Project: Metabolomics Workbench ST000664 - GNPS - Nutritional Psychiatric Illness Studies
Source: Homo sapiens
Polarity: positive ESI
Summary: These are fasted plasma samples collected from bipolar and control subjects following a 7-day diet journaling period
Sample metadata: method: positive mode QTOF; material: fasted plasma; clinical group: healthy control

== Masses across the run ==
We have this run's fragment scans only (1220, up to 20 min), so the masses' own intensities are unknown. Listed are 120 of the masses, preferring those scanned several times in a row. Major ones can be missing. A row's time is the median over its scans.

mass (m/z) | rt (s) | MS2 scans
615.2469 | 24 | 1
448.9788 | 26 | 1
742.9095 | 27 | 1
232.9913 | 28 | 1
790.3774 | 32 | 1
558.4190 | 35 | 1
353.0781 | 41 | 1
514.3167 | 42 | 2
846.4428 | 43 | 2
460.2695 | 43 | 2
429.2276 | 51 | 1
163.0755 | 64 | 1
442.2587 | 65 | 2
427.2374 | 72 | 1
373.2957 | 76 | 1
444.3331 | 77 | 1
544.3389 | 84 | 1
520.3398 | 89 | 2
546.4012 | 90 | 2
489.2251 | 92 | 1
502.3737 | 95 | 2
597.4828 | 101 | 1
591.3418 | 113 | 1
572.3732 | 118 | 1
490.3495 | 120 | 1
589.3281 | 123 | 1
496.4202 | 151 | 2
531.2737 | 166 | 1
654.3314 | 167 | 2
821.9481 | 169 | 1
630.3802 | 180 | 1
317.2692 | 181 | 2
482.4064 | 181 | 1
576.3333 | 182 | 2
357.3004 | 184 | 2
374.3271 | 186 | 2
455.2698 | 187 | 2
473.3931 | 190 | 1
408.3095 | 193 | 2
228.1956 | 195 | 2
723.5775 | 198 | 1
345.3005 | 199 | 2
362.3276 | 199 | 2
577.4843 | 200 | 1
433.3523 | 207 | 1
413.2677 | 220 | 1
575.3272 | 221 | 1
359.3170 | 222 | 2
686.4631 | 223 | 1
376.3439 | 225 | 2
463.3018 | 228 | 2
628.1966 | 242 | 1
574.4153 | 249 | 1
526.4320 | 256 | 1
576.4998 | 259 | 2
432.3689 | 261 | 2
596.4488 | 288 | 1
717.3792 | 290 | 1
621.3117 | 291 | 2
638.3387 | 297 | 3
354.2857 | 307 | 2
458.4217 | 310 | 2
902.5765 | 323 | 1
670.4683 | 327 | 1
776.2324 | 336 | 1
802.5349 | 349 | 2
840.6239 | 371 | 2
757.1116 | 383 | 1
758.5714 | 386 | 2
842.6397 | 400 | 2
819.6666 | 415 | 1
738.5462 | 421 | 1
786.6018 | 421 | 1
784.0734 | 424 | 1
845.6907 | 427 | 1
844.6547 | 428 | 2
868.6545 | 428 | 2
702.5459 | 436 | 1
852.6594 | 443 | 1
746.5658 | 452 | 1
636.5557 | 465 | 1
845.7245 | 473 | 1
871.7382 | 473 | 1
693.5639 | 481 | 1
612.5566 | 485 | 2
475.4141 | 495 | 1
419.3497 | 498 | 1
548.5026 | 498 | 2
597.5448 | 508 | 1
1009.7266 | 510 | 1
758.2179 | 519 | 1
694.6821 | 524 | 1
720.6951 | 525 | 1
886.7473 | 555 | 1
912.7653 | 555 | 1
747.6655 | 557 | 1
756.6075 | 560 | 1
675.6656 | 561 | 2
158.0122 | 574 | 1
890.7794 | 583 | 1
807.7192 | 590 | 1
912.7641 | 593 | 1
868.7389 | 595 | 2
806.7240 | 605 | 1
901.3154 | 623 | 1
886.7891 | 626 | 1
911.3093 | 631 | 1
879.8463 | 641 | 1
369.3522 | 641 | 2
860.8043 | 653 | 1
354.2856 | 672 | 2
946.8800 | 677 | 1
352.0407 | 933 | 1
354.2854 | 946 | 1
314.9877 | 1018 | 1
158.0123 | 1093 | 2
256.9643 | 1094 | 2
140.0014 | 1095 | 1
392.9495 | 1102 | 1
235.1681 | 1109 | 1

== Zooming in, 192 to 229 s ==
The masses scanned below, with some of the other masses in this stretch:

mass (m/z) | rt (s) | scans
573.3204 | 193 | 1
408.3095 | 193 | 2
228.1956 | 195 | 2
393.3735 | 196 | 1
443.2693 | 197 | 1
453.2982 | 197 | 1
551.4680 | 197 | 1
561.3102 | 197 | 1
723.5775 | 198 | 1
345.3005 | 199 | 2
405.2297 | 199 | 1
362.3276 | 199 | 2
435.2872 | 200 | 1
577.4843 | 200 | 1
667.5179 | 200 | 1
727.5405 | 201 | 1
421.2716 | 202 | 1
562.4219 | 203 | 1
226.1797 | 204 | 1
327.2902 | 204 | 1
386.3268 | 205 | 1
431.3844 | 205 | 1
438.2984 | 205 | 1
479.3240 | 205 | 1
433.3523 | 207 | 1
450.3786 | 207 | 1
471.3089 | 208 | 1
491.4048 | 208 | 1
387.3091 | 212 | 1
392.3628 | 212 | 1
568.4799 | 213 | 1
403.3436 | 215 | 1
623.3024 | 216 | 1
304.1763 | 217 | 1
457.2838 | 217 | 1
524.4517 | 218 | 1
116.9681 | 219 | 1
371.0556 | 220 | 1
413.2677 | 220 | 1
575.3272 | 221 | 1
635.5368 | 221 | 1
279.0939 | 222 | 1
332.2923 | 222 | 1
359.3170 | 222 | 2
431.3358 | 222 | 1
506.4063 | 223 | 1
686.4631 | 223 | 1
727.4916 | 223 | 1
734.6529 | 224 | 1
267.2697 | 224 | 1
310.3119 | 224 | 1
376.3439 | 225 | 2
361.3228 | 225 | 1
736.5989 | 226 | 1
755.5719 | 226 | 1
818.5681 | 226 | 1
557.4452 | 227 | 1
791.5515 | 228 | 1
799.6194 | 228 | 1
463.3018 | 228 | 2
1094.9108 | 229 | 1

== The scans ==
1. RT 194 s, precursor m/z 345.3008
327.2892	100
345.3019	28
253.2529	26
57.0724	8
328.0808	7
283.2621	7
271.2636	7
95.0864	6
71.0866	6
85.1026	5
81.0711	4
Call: The ion is C20H41O4+. (p = 1.00). Class: Glycerolipids.
Annotated peaks: 71.0866 C5H11+; 81.0711 C6H9+; 85.1026 C6H13+; 95.0864 C7H11+; 253.2529 C17H33O+; 271.2636 C17H35O2+; 283.2621 C18H35O2+; 327.2892 C20H39O3+; 345.3019 precursor

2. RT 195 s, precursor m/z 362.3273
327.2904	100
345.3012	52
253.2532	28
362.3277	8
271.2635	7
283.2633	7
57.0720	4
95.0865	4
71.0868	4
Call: Likely the lipid MG 17:0 (C20H40O4, [M+NH4]+). (p = 0.83).
Annotated peaks: 71.0868 C5H11+; 95.0865 C7H11+; 253.2532 C17H33O+; 271.2635 C17H35O2+; 283.2633 C18H35O2+; 327.2904 C20H39O3+; 345.3012 C20H41O4+; 362.3277 precursor

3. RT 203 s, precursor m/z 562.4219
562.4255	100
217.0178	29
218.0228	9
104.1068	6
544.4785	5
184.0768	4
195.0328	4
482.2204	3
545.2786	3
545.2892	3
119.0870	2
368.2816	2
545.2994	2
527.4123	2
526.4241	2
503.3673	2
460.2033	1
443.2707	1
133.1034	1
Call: Formula candidates: C30H61NO6P+, score 0.19. By mass alone: 119.0870 C9H11+, 104.1068 C5H14NO+. Commonly read as 104.1068 (choline), though other structures fit.

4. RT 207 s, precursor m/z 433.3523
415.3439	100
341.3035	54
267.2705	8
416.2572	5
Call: [M+H]+ of C24H48O6; a weak lead is 3-(2,3-Dihydroxypropoxy)-2-hydroxypropyl stearate, CCCCCCCCCCCCCCCCCC(=O)OCC(O)COCC(O)CO or something close to it. (p = 0.64). Class: Glycerolipids.
Annotated peaks: 267.2705 C18H35O+; 341.3035 C21H41O3+; 415.3439 C24H47O5+

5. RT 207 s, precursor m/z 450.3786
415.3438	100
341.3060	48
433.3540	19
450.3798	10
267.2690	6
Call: Appears at about the same time as scan 4, and the two masses fit one molecule, C24H48O6, as [M+H]+ there and [M+NH4]+ here. [M+NH4]+ of C24H48O6; a weak lead is 3-(2,3-Dihydroxypropoxy)-2-hydroxypropyl stearate, CCCCCCCCCCCCCCCCCC(=O)OCC(O)COCC(O)CO or something close to it. (p = 0.65). Class: Glycerolipids.
Annotated peaks: 341.3060 C21H41O3+; 415.3438 C24H47O5+; 433.3540 C24H49O6+; 450.3798 precursor

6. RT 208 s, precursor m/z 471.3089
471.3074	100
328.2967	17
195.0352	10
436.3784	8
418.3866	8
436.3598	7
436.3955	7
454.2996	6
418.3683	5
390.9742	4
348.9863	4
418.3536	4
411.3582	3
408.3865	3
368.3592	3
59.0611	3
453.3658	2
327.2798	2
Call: Comes out with scan 4, and together they fit one molecule, C24H48O6, as [M+H]+ there and [M+K]+ here. The ion is then C24H48KO6+.

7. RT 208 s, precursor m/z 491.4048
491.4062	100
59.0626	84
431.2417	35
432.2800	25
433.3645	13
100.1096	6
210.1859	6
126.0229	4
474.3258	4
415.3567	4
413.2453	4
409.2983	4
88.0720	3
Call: The ion is C26H55N2O6+. Another ion of the same compound would help confirm this.

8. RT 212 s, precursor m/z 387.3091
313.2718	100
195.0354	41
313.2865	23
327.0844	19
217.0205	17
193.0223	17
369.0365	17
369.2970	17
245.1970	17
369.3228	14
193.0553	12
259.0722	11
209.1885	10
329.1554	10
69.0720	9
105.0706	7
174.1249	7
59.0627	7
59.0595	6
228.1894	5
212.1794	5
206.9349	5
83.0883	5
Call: Ion formula probably C22H43O5+. This scan alone may not settle the call.

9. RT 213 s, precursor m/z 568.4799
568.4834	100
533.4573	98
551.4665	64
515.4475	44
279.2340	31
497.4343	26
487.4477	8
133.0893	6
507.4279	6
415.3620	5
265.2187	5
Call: Ion formula probably C30H66NO8+. This spectrum alone may not be enough to confirm it. Much of the strong signal is not assigned to this ion.

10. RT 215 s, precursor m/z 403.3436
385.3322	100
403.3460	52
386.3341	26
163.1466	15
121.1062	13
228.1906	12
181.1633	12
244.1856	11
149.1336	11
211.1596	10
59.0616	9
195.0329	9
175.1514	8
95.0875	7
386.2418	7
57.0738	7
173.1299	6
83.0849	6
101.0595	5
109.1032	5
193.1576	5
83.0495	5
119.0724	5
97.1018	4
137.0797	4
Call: Ion formula probably C23H47O5+. (p = 0.52).
Annotated peaks: 83.0495 C5H7O+; 83.0849 C6H11+; 97.1018 C7H13+; 101.0595 C5H9O2+; 149.1336 C11H17+; 385.3322 C23H45O4+; 403.3460 precursor
Candidates for C23H46O5 [M+H]+, with the chance of each: [2-hydroxy-3-(2-hydroxyethoxy)propyl] octadecanoate, CCCCCCCCCCCCCCCCCC(=O)OCC(O)COCCO 15%; [3-hydroxy-2,2-bis(hydroxymethyl)propyl] octadecanoate, CCCCCCCCCCCCCCCCCC(=O)OCC(CO)(CO)CO 3%; not listed 82%

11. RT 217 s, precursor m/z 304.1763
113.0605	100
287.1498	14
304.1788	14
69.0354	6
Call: [M+NH4]+ of C14H22O6, probably C=C(C)C(=O)OCCOCCOCCOC(=O)C(=C)C. (p = 0.79). Class: Carboxylic acids and derivatives.
Annotated peaks: 113.0605 C6H9O2+ (*CCOC(=O)C(=C)C); 287.1498 C14H23O6+; 304.1788 precursor
Candidates for C14H22O6 [M+NH4]+, with the chance of each: C=C(C)C(=O)OCCOCCOCCOC(=O)C(=C)C 79%; not listed 21%

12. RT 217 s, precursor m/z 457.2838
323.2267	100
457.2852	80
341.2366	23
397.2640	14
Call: Formula candidates: C30H37N2O2+, score 0.14. Precursor loses C2H4O2 to 397.2640.

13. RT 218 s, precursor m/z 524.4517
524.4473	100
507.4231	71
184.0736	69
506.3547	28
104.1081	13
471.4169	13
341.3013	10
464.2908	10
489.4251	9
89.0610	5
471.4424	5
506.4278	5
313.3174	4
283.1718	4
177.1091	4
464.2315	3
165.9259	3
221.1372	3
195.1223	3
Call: Precursor loses NH3 to 507.4231. By mass alone: 104.1081 C5H14NO+, 89.0610 C4H9O2+. Commonly read as 104.1081 (choline), though other structures fit.

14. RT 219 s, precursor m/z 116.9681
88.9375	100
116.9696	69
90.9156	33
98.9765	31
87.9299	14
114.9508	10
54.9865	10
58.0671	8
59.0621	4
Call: Likely inorganic or metal-containing ion. (p = 0.80)

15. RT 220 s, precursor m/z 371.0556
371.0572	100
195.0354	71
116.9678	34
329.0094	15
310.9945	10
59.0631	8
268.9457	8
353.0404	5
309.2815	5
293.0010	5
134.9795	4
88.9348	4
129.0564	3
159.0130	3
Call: Likely metal adduct ion. (p = 0.78)

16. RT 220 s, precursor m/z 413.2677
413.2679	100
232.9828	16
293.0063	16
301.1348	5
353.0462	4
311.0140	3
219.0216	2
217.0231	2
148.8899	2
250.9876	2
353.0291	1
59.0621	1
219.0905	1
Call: Ion formula probably C24H38NaO4+.

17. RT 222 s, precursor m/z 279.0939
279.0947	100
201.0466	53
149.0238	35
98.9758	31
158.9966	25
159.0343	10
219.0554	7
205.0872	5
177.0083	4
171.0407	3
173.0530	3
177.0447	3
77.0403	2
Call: Triphenylphosphine oxide, O=P(c1ccccc1)(c1ccccc1)c1ccccc1 or a close isomer (C18H15OP, [M+H]+).

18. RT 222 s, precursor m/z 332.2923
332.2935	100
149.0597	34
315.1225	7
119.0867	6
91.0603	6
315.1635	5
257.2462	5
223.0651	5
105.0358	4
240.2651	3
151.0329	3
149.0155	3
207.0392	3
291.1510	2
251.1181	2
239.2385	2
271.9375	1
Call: Ion formula probably C20H39NNaO+. Another ion of the same compound would help confirm this.

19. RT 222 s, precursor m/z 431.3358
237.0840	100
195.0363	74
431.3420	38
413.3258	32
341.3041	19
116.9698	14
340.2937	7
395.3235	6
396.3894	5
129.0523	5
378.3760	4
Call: Ion formula probably C24H47O6+. Much of the strong signal is not assigned to this ion.

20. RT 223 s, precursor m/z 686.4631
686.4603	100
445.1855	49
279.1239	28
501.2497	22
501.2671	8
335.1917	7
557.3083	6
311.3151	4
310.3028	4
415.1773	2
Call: C40H64NO8+; most likely C40H60O8 as [M+NH4]+. No structure assigned. (p = 0.76).
Annotated peaks: 279.1239 C15H19O5+; 415.1773 C23H27O7+; 445.1855 C24H29O8+; 501.2497 C28H37O8+; 557.3083 C32H45O8+; 686.4603 precursor
Candidates for C40H60O8 [M+NH4]+, with the chance of each: CC(C)(C)c1cc(CCC(=O)OCC2(COC(=O)CCc3cc(C(C)(C)C)c(O)c(C(C)(C)C)c3)COCOC2)cc(C(C)(C)C)c1O (in silico) 17%; not listed 83%

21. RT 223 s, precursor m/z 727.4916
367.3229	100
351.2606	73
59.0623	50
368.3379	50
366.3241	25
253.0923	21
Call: Ion formula probably C42H67N2O8+. Another ion of the same compound would help confirm this. (p = 0.74).
Annotated peaks: 253.0923 C9H17O8+; 367.3229 C23H43O3+

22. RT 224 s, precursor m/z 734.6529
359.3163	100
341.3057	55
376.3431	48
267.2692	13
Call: A weak lead: MG 18:0, C21H42O4, [2M+NH4]+. Another ion of the same compound would help confirm this. (p = 0.67).
Annotated peaks: 267.2692 C18H35O+; 341.3057 C21H41O3+; 359.3163 C21H43O4+; 376.3431 C21H46NO4+

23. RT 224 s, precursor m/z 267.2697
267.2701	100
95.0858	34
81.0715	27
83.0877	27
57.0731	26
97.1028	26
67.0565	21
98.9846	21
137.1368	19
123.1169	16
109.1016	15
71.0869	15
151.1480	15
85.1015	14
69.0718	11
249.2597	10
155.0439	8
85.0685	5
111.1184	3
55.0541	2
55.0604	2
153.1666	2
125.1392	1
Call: The ion is C18H35O+. This scan alone may not settle the call.

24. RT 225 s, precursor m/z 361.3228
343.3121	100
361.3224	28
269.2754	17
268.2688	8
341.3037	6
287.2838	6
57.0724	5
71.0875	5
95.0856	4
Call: The ion is C21H43O4+. What was isolated is the M+2 isotope of that ion.

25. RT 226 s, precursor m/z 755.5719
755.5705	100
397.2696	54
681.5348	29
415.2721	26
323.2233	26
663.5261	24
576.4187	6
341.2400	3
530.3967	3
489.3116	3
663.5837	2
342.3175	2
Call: Formula candidates: C42H80N2O7P+, score 0.10.

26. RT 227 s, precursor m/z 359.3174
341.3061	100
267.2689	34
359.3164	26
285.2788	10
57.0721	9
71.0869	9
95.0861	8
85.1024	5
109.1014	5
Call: Elutes with scan 22, and together they fit one molecule, C21H42O4, as [2M+NH4]+ there and [M+H]+ here. [M+H]+ of C21H42O4. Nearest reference: MG 18:0; the fit is partial. Belongs to monoacylglycerol.
Annotated peaks: 71.0869 C5H11+; 85.1024 C6H13+; 95.0861 C7H11+; 109.1014 C8H13+; 267.2689 C18H35O+; 285.2788 C18H37O2+; 341.3061 C21H41O3+; 359.3164 precursor

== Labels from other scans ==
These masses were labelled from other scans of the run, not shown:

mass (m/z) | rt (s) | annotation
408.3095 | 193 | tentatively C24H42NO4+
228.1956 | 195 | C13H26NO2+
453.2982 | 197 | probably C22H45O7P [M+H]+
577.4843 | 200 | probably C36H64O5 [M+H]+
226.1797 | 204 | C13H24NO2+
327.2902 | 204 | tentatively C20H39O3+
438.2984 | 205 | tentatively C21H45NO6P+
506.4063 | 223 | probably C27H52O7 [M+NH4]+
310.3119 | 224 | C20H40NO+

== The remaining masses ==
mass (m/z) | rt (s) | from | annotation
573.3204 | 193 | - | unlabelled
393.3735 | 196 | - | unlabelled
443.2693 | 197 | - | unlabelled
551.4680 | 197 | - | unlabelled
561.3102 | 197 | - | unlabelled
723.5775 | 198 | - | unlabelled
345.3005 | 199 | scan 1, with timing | probably [M+H]+ of the molecule that gives 362.3276 (likely MG 17:0)
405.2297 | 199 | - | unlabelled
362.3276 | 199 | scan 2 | likely MG 17:0, C20H40O4 [M+NH4]+
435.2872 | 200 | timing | probably [M+H-H2O]+ of the molecule that gives 453.2982 (C22H45O7P)
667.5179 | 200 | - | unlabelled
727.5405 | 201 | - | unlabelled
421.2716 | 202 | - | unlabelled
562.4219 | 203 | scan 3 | unlabelled
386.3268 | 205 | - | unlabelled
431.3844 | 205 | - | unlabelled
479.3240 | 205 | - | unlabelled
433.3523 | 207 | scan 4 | tentatively 3-(2,3-Dihydroxypropoxy)-2-hydroxypropyl stearate or an isomer, C24H48O6 [M+H]+, usually a lab contaminant
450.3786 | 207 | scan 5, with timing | probably [M+NH4]+ of the molecule that gives 433.3523 (C24H48O6), usually a lab contaminant
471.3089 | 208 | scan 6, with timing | probably [M+K]+ of the molecule that gives 433.3523 (C24H48O6), usually a lab contaminant
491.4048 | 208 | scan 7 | probably C26H55N2O6+
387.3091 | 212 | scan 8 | tentatively C22H43O5+
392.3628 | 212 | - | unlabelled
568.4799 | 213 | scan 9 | tentatively C30H66NO8+ (the spectrum may be mixed)
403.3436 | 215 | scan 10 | tentatively C23H47O5+
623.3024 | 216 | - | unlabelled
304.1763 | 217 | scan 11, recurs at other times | likely C=C(C)C(=O)OCCOCCOCCOC(=O)C(=C)C, C14H22O6 [M+NH4]+, usually a lab contaminant (perhaps background, or a peak's tail)
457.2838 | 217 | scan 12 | unlabelled
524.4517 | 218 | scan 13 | unlabelled
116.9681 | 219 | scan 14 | probably an inorganic or metal-containing ion
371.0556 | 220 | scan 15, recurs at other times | probably a metal adduct ion (perhaps background, or a peak's tail)
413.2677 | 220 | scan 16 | tentatively C24H38NaO4+
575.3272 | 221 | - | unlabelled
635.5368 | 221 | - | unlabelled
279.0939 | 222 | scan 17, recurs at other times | likely Triphenylphosphine oxide or an isomer, C18H15OP [M+H]+, usually a lab contaminant (perhaps background, or a peak's tail)
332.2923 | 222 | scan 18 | tentatively C20H39NNaO+
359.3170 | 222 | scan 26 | tentatively MG 18:0 or an isomer, C21H42O4 [M+H]+
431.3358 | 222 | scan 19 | tentatively C24H47O6+ (the spectrum may be mixed)
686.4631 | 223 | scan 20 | probably C40H60O8 [M+NH4]+
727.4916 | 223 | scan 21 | tentatively C42H67N2O8+
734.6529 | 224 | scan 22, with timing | probably [2M+NH4]+ of the molecule that gives 359.3170 (tentatively MG 18:0 or an isomer)
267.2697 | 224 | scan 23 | probably C18H35O+
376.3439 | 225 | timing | probably [M+NH4]+ of the molecule that gives 359.3170 (tentatively MG 18:0 or an isomer)
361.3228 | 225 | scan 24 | perhaps an isotope peak of C21H43O4+
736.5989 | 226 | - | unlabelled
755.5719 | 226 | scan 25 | unlabelled
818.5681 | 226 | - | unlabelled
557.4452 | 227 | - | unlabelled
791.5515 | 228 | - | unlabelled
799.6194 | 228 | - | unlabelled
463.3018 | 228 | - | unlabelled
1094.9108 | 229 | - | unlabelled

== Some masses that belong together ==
- At 197 s, 2 masses probably come from one molecule, C22H45O7P: 453.2982 [M+H]+ and 435.2872 [M+H-H2O]+.
- At 199 s, 2 masses probably come from one molecule, likely MG 17:0 (C20H40O4): 362.3276 [M+NH4]+ and 345.3005 [M+H]+.
- At 207 s, 3 masses probably come from one molecule, tentatively 3-(2,3-Dihydroxypropoxy)-2-hydroxypropyl stearate or an isomer (C24H48O6), usually a lab contaminant: 433.3523 [M+H]+, 450.3786 [M+NH4]+ and 471.3089 [M+K]+.
- At 222 s, 3 masses probably come from one molecule, tentatively MG 18:0 or an isomer (C21H42O4): 359.3170 [M+H]+, 376.3439 [M+NH4]+ and 734.6529 [2M+NH4]+.